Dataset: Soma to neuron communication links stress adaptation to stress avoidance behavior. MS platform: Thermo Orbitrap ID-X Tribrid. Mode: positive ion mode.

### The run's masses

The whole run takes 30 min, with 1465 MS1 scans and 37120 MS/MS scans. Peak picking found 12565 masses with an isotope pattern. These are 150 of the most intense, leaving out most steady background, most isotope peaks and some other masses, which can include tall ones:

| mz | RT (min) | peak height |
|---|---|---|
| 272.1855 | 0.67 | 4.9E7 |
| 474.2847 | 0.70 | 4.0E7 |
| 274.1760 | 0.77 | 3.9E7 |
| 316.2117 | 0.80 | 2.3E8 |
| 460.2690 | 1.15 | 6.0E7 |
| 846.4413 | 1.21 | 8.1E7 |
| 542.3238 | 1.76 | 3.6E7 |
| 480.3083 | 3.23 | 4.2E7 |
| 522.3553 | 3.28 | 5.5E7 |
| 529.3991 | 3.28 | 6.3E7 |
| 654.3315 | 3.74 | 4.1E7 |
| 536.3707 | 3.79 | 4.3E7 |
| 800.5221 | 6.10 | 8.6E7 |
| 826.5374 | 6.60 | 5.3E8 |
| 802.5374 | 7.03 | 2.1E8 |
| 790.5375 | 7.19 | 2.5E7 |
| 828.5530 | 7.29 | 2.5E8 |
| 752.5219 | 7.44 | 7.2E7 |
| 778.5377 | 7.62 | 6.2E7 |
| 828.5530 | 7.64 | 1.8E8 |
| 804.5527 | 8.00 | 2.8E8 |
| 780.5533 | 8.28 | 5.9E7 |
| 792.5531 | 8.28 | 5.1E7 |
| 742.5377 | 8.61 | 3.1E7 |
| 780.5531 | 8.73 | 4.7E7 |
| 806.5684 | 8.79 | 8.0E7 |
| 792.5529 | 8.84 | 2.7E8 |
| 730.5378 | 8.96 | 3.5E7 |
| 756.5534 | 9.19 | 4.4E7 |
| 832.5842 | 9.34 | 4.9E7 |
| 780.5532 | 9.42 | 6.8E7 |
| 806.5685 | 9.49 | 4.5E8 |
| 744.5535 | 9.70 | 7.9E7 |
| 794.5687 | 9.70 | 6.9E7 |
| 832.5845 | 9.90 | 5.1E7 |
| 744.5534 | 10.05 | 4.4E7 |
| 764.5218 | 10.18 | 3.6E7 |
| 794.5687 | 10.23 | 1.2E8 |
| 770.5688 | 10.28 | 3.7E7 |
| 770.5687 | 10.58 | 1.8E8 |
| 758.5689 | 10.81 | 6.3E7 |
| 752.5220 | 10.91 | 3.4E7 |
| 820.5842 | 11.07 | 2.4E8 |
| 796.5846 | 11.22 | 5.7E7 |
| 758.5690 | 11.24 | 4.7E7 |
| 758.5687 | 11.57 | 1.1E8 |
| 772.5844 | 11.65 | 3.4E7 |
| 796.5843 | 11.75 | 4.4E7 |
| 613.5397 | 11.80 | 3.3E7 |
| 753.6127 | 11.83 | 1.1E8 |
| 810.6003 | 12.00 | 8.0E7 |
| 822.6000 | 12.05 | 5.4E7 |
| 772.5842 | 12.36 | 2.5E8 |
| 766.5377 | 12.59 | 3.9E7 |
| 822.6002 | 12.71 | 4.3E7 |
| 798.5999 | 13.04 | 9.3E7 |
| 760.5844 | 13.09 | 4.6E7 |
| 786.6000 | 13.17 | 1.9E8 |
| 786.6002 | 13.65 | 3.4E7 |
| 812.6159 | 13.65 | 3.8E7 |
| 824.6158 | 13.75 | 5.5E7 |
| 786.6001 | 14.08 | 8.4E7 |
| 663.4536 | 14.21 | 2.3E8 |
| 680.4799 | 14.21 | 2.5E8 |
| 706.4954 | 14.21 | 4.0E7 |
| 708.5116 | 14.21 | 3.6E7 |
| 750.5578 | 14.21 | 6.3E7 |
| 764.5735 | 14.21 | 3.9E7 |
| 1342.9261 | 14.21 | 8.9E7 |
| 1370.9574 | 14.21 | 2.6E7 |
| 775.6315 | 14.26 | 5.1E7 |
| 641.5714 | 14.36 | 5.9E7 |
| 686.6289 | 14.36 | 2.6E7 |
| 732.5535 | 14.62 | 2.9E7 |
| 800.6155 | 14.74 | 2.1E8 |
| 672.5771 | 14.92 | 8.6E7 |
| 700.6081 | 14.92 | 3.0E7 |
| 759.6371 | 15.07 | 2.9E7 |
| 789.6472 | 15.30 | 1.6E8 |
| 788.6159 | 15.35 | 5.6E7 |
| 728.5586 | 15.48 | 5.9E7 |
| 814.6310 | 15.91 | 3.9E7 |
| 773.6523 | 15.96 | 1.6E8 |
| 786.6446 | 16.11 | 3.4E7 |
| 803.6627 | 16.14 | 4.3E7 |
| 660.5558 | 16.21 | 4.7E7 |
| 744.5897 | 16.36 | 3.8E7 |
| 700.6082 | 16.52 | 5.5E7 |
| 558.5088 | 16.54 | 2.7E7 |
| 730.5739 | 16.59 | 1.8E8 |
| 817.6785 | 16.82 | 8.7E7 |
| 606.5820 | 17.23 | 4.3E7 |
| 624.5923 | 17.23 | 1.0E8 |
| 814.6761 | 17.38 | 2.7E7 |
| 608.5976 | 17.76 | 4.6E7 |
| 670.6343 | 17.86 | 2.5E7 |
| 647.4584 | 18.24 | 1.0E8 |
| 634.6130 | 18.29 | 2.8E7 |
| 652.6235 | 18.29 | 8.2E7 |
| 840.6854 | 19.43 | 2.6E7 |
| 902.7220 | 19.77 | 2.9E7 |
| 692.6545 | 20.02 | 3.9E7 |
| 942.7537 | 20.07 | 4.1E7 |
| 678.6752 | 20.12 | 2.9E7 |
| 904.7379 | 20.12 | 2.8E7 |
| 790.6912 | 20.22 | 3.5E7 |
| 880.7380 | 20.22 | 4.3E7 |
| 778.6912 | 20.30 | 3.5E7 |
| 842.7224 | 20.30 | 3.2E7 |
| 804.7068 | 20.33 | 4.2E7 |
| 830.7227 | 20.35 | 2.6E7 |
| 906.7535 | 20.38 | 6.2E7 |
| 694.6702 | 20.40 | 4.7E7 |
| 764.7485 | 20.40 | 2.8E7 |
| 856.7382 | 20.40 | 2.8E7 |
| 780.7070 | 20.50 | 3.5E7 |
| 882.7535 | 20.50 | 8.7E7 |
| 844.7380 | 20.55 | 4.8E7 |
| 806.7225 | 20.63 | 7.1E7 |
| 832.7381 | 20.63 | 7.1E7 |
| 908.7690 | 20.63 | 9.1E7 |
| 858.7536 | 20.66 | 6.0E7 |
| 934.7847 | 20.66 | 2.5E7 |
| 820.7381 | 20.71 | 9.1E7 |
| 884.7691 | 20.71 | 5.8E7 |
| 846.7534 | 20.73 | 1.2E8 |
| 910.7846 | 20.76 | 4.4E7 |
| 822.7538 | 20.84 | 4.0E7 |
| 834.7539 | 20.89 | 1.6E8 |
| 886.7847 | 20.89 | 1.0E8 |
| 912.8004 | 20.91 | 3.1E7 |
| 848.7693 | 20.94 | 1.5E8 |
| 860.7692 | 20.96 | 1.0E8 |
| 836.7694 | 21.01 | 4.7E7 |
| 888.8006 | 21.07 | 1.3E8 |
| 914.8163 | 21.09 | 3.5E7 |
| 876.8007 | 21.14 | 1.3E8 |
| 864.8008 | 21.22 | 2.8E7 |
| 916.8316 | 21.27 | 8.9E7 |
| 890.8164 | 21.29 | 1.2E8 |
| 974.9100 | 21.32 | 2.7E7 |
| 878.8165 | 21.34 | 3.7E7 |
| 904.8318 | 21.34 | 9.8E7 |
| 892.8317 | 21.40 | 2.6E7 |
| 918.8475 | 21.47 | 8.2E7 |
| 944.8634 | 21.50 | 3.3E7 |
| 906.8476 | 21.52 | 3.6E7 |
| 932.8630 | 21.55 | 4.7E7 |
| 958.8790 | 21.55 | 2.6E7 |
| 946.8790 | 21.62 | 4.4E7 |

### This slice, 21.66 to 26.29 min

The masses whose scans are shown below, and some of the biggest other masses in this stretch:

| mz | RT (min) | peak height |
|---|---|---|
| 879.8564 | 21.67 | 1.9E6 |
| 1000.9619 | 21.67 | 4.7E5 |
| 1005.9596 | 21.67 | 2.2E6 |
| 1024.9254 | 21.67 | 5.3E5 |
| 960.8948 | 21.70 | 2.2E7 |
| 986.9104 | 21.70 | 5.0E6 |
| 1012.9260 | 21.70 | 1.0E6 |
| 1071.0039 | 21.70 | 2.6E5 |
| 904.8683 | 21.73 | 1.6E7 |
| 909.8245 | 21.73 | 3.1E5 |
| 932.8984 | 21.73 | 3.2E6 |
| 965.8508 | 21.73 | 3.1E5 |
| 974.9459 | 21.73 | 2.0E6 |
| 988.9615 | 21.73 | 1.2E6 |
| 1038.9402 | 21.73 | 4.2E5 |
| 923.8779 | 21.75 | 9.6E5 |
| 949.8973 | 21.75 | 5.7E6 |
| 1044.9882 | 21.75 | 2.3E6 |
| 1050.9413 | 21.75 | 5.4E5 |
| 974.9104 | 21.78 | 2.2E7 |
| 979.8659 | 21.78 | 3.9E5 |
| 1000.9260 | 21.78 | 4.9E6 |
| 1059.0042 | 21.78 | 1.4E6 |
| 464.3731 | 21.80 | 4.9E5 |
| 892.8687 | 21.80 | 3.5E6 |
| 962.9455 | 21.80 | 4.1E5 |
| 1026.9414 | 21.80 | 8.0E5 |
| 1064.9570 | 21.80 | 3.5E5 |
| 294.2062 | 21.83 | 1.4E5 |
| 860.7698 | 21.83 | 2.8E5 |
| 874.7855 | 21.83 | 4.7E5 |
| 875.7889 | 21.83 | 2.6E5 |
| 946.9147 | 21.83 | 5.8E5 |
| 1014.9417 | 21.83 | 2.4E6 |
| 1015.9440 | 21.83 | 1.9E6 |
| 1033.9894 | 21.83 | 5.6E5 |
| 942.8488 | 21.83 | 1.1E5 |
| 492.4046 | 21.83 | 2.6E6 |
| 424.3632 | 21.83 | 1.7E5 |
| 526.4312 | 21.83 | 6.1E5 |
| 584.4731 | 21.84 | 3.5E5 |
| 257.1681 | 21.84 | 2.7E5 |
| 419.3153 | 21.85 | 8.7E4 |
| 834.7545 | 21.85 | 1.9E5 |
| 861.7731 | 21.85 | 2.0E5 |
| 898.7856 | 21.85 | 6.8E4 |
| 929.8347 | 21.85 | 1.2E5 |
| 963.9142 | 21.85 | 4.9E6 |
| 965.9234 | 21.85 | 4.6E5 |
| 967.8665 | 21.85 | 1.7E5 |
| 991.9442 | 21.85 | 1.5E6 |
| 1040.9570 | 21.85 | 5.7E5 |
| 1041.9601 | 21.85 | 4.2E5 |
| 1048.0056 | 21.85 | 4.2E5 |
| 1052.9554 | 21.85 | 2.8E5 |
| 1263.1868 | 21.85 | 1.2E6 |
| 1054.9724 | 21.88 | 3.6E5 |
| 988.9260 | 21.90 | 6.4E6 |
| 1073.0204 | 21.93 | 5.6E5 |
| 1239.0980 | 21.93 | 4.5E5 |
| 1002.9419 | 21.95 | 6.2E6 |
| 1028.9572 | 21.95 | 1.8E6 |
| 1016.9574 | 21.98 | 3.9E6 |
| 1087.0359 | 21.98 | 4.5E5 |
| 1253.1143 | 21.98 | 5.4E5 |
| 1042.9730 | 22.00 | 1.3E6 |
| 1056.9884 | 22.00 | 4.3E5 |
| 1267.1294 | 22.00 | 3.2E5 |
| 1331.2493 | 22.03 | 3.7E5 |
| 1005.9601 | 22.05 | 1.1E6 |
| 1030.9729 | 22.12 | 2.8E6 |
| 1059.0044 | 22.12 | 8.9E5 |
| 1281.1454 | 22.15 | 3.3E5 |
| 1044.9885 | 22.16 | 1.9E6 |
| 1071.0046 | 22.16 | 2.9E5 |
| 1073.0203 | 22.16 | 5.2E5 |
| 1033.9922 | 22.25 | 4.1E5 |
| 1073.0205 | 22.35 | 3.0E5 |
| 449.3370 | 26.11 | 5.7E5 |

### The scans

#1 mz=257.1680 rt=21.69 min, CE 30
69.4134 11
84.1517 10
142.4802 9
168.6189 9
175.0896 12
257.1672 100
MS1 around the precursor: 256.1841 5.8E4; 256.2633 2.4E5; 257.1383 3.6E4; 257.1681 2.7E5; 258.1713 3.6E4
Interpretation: Ion formula C13H25N2OS+; adduct and structure open. A better scan would help confirm this.

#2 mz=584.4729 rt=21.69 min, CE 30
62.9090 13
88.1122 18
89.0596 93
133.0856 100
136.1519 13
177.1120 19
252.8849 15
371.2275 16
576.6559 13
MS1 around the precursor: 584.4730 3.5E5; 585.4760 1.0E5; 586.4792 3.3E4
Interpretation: [M+NH4]+ of C30H62O9; a weak lead is CCCCCCCCCCCCCCOCCOCCOCCOCCOCCOCCOCCOCCO or something close to it. Estimated probability 0.58.
Peak assignments:
89.0596: C4H9O2+
133.0856: C6H13O3+
177.1120: C8H17O4+
371.2275: C16H35O9+

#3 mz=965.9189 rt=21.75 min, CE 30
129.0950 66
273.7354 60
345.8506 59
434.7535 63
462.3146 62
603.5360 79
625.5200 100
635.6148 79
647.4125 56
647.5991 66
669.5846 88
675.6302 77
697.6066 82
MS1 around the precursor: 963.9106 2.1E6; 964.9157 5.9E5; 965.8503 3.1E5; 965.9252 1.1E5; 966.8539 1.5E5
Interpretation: Ion formula probably C60H121N2O6+. This ion alone may not settle the call. The spectrum may be mixed.

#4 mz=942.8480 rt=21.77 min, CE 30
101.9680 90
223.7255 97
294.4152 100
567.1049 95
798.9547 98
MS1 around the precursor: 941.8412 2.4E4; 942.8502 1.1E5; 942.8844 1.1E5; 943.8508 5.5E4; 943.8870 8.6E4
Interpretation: Ion formula probably C60H112NO6+. Much of the strong signal is not assigned to this ion. The spectrum may be mixed.

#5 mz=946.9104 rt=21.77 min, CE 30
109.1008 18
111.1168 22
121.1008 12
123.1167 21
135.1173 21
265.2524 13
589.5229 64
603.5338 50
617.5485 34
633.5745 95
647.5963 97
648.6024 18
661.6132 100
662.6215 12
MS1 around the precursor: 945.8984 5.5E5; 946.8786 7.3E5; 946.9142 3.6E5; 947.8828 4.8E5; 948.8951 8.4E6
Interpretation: Fragments with one fitting formula: 123.1167 C9H15+, 121.1008 C9H13+, 111.1168 C8H15+, 109.1008 C8H13+. The spectrum may be mixed.

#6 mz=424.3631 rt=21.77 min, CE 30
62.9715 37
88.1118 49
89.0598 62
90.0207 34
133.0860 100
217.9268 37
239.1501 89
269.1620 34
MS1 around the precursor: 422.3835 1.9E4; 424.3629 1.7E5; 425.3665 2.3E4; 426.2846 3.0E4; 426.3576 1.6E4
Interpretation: Ion formula probably C22H50NO6+.

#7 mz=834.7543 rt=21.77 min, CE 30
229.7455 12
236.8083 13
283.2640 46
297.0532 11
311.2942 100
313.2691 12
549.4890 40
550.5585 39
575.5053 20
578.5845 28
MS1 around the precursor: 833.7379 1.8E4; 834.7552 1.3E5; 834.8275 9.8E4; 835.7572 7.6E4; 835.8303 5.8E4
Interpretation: Ion formula probably C52H100NO6+. A better scan would help confirm this.

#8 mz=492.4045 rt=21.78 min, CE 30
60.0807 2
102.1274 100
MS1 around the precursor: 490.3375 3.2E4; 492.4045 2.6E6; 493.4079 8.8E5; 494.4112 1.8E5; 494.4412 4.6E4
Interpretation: Ion formula probably C30H54NO4+. Estimated probability 0.74.
Peak assignments:
102.1274: C6H16N+

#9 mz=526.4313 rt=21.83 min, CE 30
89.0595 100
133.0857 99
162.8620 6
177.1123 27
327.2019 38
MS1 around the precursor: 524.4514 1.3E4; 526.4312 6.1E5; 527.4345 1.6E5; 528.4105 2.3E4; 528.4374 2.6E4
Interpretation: Likely formula C27H56O8 ([M+NH4]+, ion C27H60NO8+). Estimated probability 0.99. Class: Organooxygen compounds.
Candidates for C27H56O8 [M+NH4]+, with the chance of each:
CCCCCCCCCCCCCOCCOCCOCCOCCOCCOCCOCCO (0.19)
CCCCCCCCCCCC(C)OCCOCCOCCOCCOCCOCCOCCO (in silico) (0.10)
not listed (0.71)

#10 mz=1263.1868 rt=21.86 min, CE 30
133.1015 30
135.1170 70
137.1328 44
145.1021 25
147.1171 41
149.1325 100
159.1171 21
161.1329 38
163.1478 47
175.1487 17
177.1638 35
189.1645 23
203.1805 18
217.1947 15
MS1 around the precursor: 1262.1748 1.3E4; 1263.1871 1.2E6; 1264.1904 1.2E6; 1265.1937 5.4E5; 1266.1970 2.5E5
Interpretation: Fragments with one fitting formula: 163.1478 C12H19+, 149.1325 C11H17+, 135.1170 C10H15+.

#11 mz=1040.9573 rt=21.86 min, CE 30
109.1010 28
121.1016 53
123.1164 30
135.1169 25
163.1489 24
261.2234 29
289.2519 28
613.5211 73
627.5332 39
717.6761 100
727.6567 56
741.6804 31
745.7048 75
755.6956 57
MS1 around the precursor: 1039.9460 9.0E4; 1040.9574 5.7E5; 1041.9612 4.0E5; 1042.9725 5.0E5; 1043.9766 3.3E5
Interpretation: Ion formula C67H126NO6+; adduct and structure open. Estimated probability 1.00. Class: Glycerolipids.
Peak assignments:
109.1010: C8H13+
121.1016: C9H13+
123.1164: C9H15+
135.1169: C10H15+
289.2519: C20H33O+
627.5332: C41H71O4+
717.6761: C47H89O4+
727.6567: C48H87O4+
745.7048: C49H93O4+

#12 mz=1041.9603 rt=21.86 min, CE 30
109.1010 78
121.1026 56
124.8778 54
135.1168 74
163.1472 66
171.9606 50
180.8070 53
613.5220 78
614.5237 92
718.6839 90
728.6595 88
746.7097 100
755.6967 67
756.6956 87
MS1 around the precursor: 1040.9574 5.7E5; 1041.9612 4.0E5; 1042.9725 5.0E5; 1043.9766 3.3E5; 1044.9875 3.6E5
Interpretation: Ion formula probably C67H126NO6+. The selected precursor is its M+1 isotope peak. Estimated probability 0.80.

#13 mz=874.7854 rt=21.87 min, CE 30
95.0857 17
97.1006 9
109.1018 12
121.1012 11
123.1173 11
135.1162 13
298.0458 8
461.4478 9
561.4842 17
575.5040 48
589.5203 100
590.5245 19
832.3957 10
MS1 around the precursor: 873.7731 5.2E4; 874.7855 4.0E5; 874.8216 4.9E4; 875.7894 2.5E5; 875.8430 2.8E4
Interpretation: [M+NH4]+ of TG 52:3, C55H100O6 (rule-based lipid annotation).
Peak assignments:
95.0857: C7H11+
97.1006: C7H13+
109.1018: C8H13+
121.1012: C9H13+
123.1173: C9H15+
135.1162: C10H15+

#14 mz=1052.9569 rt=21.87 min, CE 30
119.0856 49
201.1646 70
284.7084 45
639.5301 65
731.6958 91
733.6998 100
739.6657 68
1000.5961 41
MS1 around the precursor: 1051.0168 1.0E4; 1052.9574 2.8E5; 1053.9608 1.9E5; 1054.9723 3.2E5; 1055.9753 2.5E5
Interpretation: Ion formula probably C68H126NO6+.

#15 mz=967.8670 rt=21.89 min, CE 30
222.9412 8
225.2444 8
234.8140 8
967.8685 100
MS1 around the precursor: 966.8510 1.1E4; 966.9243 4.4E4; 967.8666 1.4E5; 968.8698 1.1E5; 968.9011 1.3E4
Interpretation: Ion formula C61H116NaO6+; adduct and structure open. This ion alone may not settle the call.

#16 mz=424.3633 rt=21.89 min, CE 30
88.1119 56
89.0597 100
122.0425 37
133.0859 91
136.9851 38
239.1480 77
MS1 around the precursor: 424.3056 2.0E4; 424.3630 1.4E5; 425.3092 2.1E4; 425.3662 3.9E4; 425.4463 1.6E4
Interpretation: Ion formula C22H50NO6+; adduct and structure open. Estimated probability 0.98. Class: Organooxygen compounds.
Peak assignments:
239.1480: C10H23O6+

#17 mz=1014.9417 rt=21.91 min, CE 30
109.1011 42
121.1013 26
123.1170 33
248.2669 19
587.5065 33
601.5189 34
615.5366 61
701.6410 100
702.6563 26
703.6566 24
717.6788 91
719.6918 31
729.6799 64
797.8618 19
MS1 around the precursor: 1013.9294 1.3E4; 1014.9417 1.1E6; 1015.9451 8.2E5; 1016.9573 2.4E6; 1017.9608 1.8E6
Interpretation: Likely formula C65H120O6 ([M+NH4]+, ion C65H124NO6+).

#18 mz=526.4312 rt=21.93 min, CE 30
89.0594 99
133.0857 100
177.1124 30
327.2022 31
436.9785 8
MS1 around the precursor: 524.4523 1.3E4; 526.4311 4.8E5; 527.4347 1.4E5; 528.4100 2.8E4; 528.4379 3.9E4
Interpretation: Likely formula C27H56O8 ([M+NH4]+, ion C27H60NO8+). Estimated probability 0.98.
Candidates for C27H56O8 [M+NH4]+, with the chance of each:
CCCCCCCCCCCCCOCCOCCOCCOCCOCCOCCOCCO (0.19)
CCCCCCCCCCCC(C)OCCOCCOCCOCCOCCOCCOCCO (in silico) (0.10)
not listed (0.71)

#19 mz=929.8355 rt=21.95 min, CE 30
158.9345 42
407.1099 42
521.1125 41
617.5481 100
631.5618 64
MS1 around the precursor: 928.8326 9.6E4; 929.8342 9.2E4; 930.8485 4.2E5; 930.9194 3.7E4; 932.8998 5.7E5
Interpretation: Ion formula probably C59H110NO6+. The selected precursor is its M+1 isotope peak.

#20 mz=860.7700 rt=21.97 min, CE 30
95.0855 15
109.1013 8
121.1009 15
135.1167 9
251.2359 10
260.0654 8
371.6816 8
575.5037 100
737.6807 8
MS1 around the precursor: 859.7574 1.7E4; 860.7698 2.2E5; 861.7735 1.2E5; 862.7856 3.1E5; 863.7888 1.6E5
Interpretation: Lipid: TG 51:3 (C54H98O6, [M+NH4]+).
Peak assignments:
95.0855: C7H11+
109.1013: C8H13+
121.1009: C9H13+
135.1167: C10H15+
251.2359: C17H31O+
575.5037: C37H67O4+

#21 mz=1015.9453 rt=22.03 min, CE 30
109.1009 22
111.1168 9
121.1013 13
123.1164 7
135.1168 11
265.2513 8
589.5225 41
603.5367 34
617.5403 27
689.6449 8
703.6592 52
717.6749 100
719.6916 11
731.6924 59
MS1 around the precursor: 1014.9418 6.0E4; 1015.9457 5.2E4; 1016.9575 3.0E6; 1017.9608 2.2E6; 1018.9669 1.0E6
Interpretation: Ion formula probably C65H124NO6+.

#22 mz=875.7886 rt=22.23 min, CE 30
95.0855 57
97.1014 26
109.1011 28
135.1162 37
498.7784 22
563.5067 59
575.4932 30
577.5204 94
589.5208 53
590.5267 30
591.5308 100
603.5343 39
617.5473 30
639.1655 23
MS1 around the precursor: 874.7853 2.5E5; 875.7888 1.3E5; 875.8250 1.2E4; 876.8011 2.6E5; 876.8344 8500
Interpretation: Ion formula probably C55H104NO6+. The selected precursor is its M+1 isotope peak.

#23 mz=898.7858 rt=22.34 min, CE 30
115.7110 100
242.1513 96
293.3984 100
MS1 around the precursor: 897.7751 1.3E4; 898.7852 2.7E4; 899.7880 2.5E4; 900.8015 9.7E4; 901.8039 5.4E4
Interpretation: Ion formula probably C55H105NNaO6+. This ion alone may not settle the call. Much of the strong signal is not assigned to this ion.

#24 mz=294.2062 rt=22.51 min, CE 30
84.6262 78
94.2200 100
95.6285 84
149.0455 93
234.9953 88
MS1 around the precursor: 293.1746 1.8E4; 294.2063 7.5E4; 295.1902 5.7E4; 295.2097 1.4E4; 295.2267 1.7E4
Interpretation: Ion formula C17H28NO3+; adduct and structure open. A better scan would help confirm this. Much of the strong signal is not assigned to this ion.

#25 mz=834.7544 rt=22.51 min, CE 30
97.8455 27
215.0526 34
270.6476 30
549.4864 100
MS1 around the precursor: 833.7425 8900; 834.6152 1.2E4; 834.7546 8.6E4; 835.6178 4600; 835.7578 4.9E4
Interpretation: Ion formula probably C52H100NO6+.
Peak assignments:
549.4864: C35H65O4+

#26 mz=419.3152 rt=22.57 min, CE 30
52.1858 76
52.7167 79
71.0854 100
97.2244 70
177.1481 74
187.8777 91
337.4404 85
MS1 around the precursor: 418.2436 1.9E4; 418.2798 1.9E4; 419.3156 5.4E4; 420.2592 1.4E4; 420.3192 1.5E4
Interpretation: Ion formula probably C26H43O4+. Much of the strong signal is not assigned to this ion.

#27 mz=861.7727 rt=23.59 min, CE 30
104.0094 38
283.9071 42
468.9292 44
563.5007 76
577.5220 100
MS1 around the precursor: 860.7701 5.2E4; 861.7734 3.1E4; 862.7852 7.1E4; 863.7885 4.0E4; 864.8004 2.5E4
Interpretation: Ion formula C54H102NO6+; adduct and structure open. The selected precursor is its M+1 isotope peak.

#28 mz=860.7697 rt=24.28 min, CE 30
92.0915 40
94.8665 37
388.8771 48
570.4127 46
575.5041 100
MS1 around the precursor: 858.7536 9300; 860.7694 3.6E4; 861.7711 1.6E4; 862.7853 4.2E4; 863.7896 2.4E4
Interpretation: [M+NH4]+ of TG 51:3, C54H98O6 (rule-based lipid annotation).

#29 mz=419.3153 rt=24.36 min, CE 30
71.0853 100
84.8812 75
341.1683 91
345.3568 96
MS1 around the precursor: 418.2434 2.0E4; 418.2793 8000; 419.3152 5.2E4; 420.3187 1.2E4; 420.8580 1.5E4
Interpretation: Ion formula probably C26H43O4+. Much of the strong signal is not assigned to this ion.

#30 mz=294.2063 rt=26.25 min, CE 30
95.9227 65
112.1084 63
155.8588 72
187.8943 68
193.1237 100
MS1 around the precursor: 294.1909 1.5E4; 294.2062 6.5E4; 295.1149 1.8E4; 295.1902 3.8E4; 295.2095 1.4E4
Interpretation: Ion formula probably C17H28NO3+. Much of the strong signal is not assigned to this ion.

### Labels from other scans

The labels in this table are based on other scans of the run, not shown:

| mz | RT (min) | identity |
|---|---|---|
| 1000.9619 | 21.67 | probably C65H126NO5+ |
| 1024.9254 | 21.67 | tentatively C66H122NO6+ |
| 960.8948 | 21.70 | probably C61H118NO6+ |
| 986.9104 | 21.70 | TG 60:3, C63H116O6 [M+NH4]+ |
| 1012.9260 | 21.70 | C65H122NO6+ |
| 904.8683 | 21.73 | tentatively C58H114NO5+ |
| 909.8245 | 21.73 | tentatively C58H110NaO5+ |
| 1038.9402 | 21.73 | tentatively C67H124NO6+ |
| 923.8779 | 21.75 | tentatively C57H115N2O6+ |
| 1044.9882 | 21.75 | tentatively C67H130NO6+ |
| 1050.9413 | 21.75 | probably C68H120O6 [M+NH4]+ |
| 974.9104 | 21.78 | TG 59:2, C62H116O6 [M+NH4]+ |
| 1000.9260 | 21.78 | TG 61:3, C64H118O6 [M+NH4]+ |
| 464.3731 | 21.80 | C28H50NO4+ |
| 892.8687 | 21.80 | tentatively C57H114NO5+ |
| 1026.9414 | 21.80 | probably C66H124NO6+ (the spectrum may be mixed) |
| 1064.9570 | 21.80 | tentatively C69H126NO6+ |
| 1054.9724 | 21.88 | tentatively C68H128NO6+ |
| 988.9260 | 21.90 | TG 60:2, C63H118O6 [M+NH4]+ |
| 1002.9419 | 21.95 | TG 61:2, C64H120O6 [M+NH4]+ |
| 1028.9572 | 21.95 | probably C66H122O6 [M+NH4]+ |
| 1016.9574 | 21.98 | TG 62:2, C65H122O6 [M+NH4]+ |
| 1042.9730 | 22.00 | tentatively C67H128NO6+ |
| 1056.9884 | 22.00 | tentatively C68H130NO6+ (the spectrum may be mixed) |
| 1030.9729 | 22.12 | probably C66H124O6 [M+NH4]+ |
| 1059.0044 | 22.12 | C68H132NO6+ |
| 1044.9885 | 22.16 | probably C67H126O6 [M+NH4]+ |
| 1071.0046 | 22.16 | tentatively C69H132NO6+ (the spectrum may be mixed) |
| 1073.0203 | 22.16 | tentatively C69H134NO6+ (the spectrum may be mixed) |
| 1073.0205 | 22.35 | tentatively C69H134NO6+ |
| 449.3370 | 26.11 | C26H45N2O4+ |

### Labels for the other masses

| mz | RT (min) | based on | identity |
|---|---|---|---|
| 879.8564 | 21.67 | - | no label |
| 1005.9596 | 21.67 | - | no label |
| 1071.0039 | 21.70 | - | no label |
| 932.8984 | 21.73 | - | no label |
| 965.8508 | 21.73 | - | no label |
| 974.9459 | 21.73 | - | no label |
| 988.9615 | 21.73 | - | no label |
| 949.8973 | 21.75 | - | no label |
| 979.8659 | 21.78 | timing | probably [M+Na]+ of the molecule that gives 974.9104 (TG 59:2) |
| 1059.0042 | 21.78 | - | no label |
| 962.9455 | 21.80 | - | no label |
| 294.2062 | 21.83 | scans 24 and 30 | probably C17H28NO3+ (the spectrum may be mixed) |
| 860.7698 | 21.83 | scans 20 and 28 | TG 51:3, C54H98O6 [M+NH4]+ |
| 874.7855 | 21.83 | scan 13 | TG 52:3, C55H100O6 [M+NH4]+ |
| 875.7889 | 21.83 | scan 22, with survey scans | probably an isotope peak of 874.7855 |
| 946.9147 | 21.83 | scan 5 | no label |
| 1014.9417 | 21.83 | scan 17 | probably C65H120O6 [M+NH4]+ |
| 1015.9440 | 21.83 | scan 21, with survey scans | probably an isotope peak of 1014.9417 |
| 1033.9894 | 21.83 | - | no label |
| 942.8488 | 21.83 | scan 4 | tentatively C60H112NO6+ (the spectrum may be mixed) |
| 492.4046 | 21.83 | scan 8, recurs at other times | tentatively C30H54NO4+ (perhaps background, or a peak's tail) |
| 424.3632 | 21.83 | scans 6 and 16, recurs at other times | tentatively C22H50NO6+ (perhaps background, or a peak's tail) |
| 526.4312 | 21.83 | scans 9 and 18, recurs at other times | probably C27H56O8 [M+NH4]+ (perhaps background, or a peak's tail) |
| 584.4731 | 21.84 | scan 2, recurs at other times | tentatively CCCCCCCCCCCCCCOCCOCCOCCOCCOCCOCCOCCOCCO or an isomer, C30H62O9 [M+NH4]+, usually a lab contaminant (perhaps background, or a peak's tail) |
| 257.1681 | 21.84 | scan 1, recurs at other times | probably C13H25N2OS+ (perhaps background, or a peak's tail) |
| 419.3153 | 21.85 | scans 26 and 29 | tentatively C26H43O4+ (the spectrum may be mixed) |
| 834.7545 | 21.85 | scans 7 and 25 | tentatively C52H100NO6+ |
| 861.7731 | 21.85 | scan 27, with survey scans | probably an isotope peak of 860.7698 |
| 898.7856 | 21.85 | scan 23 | tentatively C55H105NNaO6+ (the spectrum may be mixed) |
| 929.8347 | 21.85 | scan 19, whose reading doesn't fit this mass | no label |
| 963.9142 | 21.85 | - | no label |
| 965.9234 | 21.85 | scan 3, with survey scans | probably an isotope peak of 963.9142, and not the ion that its scan alone suggests |
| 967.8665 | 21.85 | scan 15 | probably C61H116NaO6+ |
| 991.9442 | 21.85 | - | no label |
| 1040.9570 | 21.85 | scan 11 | C67H126NO6+ |
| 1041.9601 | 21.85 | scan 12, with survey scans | probably an isotope peak of 1040.9570 |
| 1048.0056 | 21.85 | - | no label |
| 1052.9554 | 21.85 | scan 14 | tentatively C68H126NO6+ |
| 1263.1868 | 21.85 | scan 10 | no label |
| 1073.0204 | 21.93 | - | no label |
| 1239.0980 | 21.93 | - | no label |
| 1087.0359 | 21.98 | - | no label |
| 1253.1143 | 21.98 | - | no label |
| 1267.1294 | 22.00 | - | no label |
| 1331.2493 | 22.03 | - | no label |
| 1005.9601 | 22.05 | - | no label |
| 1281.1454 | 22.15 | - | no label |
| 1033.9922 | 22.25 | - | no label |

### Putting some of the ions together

- At 21.78 min, 2 masses probably come from one molecule, TG 59:2 (C62H116O6): 974.9104 [M+NH4]+ and 979.8659 [M+Na]+.